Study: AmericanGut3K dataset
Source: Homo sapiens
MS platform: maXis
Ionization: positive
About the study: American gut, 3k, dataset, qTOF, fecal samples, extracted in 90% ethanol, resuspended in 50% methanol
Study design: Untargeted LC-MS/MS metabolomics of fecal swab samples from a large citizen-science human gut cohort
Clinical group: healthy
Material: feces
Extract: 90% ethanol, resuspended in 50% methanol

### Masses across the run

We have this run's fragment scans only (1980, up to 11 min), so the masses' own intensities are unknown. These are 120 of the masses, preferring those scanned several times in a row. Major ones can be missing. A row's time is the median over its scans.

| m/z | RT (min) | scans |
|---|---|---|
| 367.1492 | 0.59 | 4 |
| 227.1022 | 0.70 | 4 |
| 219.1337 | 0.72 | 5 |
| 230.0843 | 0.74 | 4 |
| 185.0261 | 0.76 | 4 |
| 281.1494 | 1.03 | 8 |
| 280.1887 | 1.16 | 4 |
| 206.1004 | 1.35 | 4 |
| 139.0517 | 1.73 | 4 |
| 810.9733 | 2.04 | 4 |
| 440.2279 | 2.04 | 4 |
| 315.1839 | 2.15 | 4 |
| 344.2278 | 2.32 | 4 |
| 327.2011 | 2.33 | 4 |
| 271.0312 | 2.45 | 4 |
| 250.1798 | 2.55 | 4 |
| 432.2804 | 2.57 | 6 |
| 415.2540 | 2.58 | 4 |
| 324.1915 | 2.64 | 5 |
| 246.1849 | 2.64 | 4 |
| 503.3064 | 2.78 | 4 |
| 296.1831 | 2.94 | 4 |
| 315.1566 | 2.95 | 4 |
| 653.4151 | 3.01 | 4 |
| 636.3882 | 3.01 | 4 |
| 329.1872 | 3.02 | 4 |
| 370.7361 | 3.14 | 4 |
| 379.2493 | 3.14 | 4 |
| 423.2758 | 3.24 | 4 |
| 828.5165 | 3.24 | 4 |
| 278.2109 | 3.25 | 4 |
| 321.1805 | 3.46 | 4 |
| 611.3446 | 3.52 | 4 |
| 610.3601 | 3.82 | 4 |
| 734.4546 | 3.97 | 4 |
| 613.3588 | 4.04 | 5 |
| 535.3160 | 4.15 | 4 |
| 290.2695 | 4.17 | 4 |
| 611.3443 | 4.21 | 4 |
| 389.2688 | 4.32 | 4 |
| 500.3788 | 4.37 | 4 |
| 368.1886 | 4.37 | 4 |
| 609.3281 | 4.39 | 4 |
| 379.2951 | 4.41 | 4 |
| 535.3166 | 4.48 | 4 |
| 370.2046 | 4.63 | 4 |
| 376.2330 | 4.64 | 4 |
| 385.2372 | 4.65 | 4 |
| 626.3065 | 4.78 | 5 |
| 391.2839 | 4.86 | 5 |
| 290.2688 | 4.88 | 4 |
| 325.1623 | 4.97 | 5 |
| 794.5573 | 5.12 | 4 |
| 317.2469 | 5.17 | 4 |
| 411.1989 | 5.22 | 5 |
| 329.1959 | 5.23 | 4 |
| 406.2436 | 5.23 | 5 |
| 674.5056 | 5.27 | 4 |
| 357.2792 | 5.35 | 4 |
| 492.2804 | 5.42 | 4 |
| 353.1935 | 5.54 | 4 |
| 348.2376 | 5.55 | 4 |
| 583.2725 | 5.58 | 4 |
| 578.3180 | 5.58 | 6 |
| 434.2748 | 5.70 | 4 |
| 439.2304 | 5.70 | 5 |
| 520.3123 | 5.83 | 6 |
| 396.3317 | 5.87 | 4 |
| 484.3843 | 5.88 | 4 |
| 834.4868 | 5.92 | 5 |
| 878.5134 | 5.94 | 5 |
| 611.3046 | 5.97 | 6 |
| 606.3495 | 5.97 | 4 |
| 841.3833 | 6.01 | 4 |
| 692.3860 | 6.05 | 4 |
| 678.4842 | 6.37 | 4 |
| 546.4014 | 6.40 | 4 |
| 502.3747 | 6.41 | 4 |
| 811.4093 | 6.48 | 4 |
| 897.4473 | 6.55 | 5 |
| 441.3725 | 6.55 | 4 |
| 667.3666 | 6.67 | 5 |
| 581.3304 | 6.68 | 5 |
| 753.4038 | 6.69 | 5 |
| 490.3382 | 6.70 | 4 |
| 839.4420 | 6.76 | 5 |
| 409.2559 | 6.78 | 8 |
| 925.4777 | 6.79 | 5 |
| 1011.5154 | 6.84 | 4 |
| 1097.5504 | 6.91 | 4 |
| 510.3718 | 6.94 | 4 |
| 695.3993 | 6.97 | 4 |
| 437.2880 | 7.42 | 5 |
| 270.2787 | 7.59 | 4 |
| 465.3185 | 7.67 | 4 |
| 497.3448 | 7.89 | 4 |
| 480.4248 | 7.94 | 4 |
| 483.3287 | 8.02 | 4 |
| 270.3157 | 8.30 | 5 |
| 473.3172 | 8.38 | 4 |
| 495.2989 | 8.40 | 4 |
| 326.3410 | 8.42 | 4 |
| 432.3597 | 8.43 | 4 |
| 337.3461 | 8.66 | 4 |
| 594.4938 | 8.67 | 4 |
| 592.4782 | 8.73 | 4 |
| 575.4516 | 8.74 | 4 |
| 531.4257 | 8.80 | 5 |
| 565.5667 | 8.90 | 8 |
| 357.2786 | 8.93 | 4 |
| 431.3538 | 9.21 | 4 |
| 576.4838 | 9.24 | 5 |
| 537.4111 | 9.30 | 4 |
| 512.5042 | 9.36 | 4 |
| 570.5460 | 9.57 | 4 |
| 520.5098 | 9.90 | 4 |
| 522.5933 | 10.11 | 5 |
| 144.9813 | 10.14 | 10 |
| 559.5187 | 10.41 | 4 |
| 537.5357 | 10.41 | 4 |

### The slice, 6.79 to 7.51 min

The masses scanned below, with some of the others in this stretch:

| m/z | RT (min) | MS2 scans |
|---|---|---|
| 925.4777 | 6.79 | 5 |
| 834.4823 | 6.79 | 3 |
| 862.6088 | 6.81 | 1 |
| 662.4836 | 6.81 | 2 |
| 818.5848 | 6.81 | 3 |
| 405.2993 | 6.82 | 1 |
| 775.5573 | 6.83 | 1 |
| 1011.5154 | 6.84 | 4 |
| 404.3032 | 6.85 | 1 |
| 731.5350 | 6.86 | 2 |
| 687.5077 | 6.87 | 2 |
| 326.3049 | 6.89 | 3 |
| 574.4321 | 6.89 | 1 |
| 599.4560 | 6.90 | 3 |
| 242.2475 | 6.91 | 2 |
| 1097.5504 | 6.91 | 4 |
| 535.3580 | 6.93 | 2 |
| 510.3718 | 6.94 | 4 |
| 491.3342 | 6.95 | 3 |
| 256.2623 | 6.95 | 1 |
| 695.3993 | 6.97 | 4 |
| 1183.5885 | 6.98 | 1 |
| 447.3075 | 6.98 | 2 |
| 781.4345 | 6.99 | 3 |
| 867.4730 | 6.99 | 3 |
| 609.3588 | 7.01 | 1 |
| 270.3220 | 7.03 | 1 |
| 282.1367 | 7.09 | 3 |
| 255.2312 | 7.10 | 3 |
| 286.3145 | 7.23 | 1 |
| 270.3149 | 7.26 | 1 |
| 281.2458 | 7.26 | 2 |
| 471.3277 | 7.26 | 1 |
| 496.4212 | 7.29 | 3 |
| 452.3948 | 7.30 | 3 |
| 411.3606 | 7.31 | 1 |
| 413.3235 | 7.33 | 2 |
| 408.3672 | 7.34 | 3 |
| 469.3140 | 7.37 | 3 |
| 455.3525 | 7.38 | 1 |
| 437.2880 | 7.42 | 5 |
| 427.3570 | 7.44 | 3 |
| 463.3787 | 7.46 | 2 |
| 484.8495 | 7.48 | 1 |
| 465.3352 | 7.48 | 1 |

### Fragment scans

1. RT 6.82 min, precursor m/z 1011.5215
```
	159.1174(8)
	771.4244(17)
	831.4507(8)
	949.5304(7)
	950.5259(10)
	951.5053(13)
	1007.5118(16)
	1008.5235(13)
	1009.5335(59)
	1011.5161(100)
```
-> Low-mass fragments fit 159.1174 C12H15+. No confident formula. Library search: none.

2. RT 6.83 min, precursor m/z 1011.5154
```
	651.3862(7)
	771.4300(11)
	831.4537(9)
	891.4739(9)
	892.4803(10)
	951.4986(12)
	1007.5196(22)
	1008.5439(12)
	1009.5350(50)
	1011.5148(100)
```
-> Neutral losses: C6H12O6 to 831.4537. Tentative composition C49H80NaO20+. A better scan would help confirm this.

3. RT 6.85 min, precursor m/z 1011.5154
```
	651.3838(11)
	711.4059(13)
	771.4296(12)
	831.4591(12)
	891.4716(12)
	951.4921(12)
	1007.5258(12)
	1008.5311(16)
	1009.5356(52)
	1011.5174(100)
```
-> Neutral losses: C2H4O2 to 951.4921. Tentative composition C49H80NaO20+. A better scan would help confirm this. Confidence 0.76.

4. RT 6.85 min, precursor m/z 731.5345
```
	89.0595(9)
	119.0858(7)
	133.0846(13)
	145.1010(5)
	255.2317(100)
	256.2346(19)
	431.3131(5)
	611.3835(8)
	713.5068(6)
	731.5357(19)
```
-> Low-mass fragments fit 145.1010 C11H13+, 119.0858 C9H11+, 89.0595 C4H9O2+. No confident formula. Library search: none.

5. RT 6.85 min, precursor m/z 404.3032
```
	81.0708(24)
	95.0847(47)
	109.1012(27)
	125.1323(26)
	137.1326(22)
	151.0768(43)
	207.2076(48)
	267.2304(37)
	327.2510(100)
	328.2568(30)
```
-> Low-mass fragments fit 137.1326 C10H17+, 125.1323 C9H17+, 109.1012 C8H13+, 95.0847 C7H11+. No confident formula. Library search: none.

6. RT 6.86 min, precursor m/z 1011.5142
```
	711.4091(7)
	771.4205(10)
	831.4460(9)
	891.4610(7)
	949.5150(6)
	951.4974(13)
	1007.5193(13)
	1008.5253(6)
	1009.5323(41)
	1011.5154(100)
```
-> Neutral losses: C6H12O6 to 831.4460. Tentative composition C49H80NaO20+. Confidence 0.60.

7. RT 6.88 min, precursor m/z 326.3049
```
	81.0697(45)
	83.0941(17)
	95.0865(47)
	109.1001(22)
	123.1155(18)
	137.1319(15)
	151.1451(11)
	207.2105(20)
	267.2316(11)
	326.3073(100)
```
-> Neutral losses: C3H9N to 267.2316. Low-mass fragments fit 137.1319 C10H17+, 109.1001 C8H13+, 81.0697 C6H9+. No confident formula. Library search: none.

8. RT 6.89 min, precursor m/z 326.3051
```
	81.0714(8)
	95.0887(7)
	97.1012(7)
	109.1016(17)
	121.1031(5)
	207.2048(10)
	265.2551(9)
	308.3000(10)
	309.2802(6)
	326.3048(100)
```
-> Ion formula C20H40NO2+; adduct and structure open.

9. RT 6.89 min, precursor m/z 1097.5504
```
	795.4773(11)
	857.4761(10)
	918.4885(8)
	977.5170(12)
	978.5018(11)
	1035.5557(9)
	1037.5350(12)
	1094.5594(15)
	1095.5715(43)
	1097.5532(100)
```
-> Tentative composition C53H86NaO22+. A better scan would help confirm this.

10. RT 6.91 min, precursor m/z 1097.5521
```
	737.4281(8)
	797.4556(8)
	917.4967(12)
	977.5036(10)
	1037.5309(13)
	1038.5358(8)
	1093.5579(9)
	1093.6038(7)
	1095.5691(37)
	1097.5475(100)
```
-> Neutral losses: C2H4O2 to 1037.5309. Tentative composition C53H86NaO22+. A better scan would help confirm this. Confidence 0.69.

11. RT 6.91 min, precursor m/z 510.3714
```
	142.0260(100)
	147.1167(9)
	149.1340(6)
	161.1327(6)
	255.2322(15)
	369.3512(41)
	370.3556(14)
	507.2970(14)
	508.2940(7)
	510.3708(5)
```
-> [M+H]+ of C29H52NO4P; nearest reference CC(C)CCCC(C)C1CCC2C3CC=C4CC(OP(=O)(O)OCCN)CCC4(C)C3CCC12C, or a close isomer.

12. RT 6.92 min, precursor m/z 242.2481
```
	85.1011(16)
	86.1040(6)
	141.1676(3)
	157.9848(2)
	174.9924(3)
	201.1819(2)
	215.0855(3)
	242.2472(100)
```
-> Ion formula C15H32NO+; adduct and structure open. A better scan would help confirm this.

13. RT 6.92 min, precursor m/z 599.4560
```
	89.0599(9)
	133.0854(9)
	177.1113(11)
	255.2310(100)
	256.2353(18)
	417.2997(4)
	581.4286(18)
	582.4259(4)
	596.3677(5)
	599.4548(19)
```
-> Low-mass fragments fit 89.0599 C4H9O2+. Ranked ion formulas (unconfirmed): C35H59N4O4+, score 0.09. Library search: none.

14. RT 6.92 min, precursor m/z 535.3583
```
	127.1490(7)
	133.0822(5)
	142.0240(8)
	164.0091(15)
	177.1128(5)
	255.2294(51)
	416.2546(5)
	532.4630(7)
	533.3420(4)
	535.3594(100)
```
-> No confident formula. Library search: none.

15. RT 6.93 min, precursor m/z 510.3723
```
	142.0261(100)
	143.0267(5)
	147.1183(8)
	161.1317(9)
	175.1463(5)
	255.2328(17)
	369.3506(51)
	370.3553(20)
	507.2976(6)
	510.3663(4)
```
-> Neutral losses: C2H8NO4P to 369.3506. Likely CC(C)CCCC(C)C1CCC2C3CC=C4CC(OP(=O)(O)OCCN)CCC4(C)C3CCC12C or a close isomer (C29H52NO4P, [M+H]+). Confidence 0.76. Likely class: Steroids and steroid derivatives.
Possible structures for C29H52NO4P [M+H]+ (probability): CC(C)CCCC(C)C1CCC2C3CC=C4CC(OP(=O)(O)OCCN)CCC4(C)C3CCC12C: 0.35; other: 0.65

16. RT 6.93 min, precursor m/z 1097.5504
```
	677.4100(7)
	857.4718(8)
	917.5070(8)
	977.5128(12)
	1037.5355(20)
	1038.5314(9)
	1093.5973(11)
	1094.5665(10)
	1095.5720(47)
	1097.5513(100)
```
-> Tentative composition C53H86NaO22+.

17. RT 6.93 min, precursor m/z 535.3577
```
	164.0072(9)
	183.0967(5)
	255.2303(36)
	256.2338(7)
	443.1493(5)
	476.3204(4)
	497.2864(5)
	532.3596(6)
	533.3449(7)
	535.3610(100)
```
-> No confident formula. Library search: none.

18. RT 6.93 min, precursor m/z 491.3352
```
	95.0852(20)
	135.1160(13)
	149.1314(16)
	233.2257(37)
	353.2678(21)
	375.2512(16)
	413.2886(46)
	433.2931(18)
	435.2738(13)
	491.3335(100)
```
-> Neutral losses: C4H8 to 435.2738, C6H6 to 413.2886. Low-mass fragments fit 149.1314 C11H17+, 135.1160 C10H15+, 95.0852 C7H11+. No confident formula. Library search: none.

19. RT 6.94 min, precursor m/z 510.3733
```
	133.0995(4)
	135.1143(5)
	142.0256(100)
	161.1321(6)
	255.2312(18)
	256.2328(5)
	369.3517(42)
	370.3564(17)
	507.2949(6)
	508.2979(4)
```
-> Neutral losses: C2H8NO4P to 369.3517. Likely CC(C)CCCC(C)C1CCC2C3CC=C4CC(OP(=O)(O)OCCN)CCC4(C)C3CCC12C or a close isomer (C29H52NO4P, [M+H]+). Confidence 0.75. Likely class: Steroids and steroid derivatives.
Possible structures for C29H52NO4P [M+H]+ (probability): CC(C)CCCC(C)C1CCC2C3CC=C4CC(OP(=O)(O)OCCN)CCC4(C)C3CCC12C: 0.35; other: 0.65

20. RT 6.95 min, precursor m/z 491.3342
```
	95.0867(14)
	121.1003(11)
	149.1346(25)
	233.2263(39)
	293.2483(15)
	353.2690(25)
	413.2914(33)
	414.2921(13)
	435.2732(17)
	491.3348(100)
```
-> Low-mass fragments fit 121.1003 C9H13+. No confident formula. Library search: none.

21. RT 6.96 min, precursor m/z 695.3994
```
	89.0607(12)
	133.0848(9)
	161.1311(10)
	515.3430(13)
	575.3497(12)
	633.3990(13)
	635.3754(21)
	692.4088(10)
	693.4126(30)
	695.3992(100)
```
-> Neutral losses: C2H4O2 to 635.3754. Tentative composition C35H60NaO12+. A better scan would help confirm this.

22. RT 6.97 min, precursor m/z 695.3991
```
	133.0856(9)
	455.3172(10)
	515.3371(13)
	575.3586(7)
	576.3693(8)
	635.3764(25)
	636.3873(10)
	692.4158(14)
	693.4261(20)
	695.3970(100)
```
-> Neutral losses: C2H4O2 to 635.3764, C6H12O6 to 515.3371. Tentative composition C35H60NaO12+. A better scan would help confirm this.

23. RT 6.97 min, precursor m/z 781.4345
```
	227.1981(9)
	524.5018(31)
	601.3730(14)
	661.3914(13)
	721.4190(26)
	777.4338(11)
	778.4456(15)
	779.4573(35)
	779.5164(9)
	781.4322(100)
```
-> Neutral losses: C6H12O6 to 601.3730. Tentative composition C39H66NaO14+. A better scan would help confirm this.

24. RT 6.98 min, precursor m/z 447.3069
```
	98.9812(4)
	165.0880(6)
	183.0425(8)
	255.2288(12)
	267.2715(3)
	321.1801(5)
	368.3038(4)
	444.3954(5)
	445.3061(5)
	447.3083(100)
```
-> No confident formula. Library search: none.

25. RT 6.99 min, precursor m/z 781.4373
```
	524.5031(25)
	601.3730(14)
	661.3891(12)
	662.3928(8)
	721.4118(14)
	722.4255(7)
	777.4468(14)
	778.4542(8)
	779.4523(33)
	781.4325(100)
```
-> Neutral losses: C2H4O2 to 721.4118, C6H12O6 to 601.3730. Tentative composition C39H66NaO14+. A better scan would help confirm this.

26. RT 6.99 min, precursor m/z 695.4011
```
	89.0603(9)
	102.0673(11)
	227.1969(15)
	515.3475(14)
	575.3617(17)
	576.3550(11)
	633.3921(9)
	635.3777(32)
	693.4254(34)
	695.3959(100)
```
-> Neutral losses: C2H4O2 to 635.3777. Tentative composition C35H60NaO12+. A better scan would help confirm this.

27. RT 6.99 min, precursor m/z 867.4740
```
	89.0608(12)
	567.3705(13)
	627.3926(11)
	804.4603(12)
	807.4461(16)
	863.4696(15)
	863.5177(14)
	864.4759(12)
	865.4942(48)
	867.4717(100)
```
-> No confident formula. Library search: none.

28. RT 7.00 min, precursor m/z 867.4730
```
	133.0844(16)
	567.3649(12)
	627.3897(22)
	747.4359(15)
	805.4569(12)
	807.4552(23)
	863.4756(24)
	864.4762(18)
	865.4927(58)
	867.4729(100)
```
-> No confident formula. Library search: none.

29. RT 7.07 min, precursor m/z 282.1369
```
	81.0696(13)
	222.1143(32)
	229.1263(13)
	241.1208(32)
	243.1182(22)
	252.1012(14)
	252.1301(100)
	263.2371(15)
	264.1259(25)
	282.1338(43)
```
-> Neutral losses: H2O to 264.1259, C2H4O2 to 222.1143. Low-mass fragments fit 81.0696 C6H9+. No confident formula. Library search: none.

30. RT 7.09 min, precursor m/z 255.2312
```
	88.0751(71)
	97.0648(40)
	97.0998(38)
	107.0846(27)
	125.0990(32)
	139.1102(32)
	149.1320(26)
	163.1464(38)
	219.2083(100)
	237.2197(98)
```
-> Neutral losses: H2O to 237.2197. Ion formula C16H31O2+; adduct and structure open. Some main peaks are unassigned, so the spectrum may be mixed.

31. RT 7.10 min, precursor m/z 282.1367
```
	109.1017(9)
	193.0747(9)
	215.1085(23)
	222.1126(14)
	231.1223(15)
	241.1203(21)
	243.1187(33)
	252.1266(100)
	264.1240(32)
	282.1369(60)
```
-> Neutral losses: CH2O to 252.1266. Low-mass fragments fit 109.1017 C8H13+. No confident formula. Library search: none.

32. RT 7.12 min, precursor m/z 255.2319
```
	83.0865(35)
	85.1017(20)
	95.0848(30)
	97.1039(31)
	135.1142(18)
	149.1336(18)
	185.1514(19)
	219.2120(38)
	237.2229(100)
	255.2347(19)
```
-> Ion formula C16H31O2+; adduct and structure open. A better scan would help confirm this.

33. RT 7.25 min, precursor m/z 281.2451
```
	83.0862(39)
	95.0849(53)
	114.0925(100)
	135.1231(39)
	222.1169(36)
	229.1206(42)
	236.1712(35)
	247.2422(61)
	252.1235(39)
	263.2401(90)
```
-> Low-mass fragments fit 95.0849 C7H11+. No confident formula. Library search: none.

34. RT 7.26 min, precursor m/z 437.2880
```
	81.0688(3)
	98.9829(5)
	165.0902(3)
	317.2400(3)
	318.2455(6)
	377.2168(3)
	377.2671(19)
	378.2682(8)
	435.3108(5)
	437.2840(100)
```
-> Neutral losses: C2H4O2 to 377.2671. Tentative composition C23H42NaO6+. A better scan would help confirm this.

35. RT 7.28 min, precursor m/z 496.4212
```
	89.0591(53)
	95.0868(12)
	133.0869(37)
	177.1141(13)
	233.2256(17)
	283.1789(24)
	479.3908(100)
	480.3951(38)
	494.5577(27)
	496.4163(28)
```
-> C26H58NO7+; most likely C26H54O7 as [M+NH4]+. No structure assigned. Confidence 0.75.
Possible structures for C26H54O7 [M+NH4]+ (probability): 3,6,9,12,15,18-Hexaoxadotriacontan-1-ol, CCCCCCCCCCCCCCOCCOCCOCCOCCOCCOCCO: 0.38; other: 0.62

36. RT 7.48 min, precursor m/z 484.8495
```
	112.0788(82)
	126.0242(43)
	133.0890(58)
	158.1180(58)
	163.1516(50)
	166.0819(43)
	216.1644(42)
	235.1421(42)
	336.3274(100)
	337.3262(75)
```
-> Low-mass fragments fit 158.1180 C8H16NO2+. No confident formula. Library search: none.

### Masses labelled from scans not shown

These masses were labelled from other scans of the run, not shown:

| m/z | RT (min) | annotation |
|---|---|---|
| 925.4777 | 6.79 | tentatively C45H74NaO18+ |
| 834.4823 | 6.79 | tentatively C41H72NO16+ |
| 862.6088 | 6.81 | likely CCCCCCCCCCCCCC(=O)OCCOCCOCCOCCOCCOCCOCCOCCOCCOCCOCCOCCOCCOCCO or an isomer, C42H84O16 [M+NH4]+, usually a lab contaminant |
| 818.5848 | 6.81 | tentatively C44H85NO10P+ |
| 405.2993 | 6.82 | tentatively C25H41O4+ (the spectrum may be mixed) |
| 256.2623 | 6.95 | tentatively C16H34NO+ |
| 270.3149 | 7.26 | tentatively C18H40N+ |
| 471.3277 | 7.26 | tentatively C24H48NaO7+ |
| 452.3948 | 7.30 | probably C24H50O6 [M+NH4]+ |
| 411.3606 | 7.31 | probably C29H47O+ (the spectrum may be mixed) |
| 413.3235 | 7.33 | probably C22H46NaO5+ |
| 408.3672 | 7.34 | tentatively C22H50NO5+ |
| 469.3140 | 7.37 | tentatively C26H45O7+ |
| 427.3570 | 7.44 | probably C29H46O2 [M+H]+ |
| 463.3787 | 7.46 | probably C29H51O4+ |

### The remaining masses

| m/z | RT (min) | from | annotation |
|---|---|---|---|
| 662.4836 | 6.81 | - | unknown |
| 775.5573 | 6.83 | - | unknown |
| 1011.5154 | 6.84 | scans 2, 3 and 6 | tentatively C49H80NaO20+ |
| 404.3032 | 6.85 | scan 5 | unknown |
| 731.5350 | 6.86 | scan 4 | unknown |
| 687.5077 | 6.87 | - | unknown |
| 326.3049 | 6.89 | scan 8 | probably C20H40NO2+ |
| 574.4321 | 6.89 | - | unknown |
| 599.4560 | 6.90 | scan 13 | unknown |
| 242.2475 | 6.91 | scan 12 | probably C15H32NO+ |
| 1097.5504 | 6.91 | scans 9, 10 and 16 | tentatively C53H86NaO22+ |
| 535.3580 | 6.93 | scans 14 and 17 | unknown |
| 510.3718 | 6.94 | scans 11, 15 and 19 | likely CC(C)CCCC(C)C1CCC2C3CC=C4CC(OP(=O)(O)OCCN)CCC4(C)C3CCC12C or an isomer, C29H52NO4P [M+H]+ |
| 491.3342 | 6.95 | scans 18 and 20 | unknown |
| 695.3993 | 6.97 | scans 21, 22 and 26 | tentatively C35H60NaO12+ |
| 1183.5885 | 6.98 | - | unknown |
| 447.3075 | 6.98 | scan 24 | unknown |
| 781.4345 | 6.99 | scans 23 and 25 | tentatively C39H66NaO14+ |
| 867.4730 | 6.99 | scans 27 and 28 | unknown |
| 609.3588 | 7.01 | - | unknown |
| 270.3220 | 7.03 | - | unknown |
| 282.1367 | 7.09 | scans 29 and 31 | unknown |
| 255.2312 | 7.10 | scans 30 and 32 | probably C16H31O2+ (the spectrum may be mixed) |
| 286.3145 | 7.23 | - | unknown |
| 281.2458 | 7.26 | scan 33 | unknown |
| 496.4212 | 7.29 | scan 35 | probably C26H54O7 [M+NH4]+ |
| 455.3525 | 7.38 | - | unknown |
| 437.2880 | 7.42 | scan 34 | tentatively C23H42NaO6+ |
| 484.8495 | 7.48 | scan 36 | unknown |
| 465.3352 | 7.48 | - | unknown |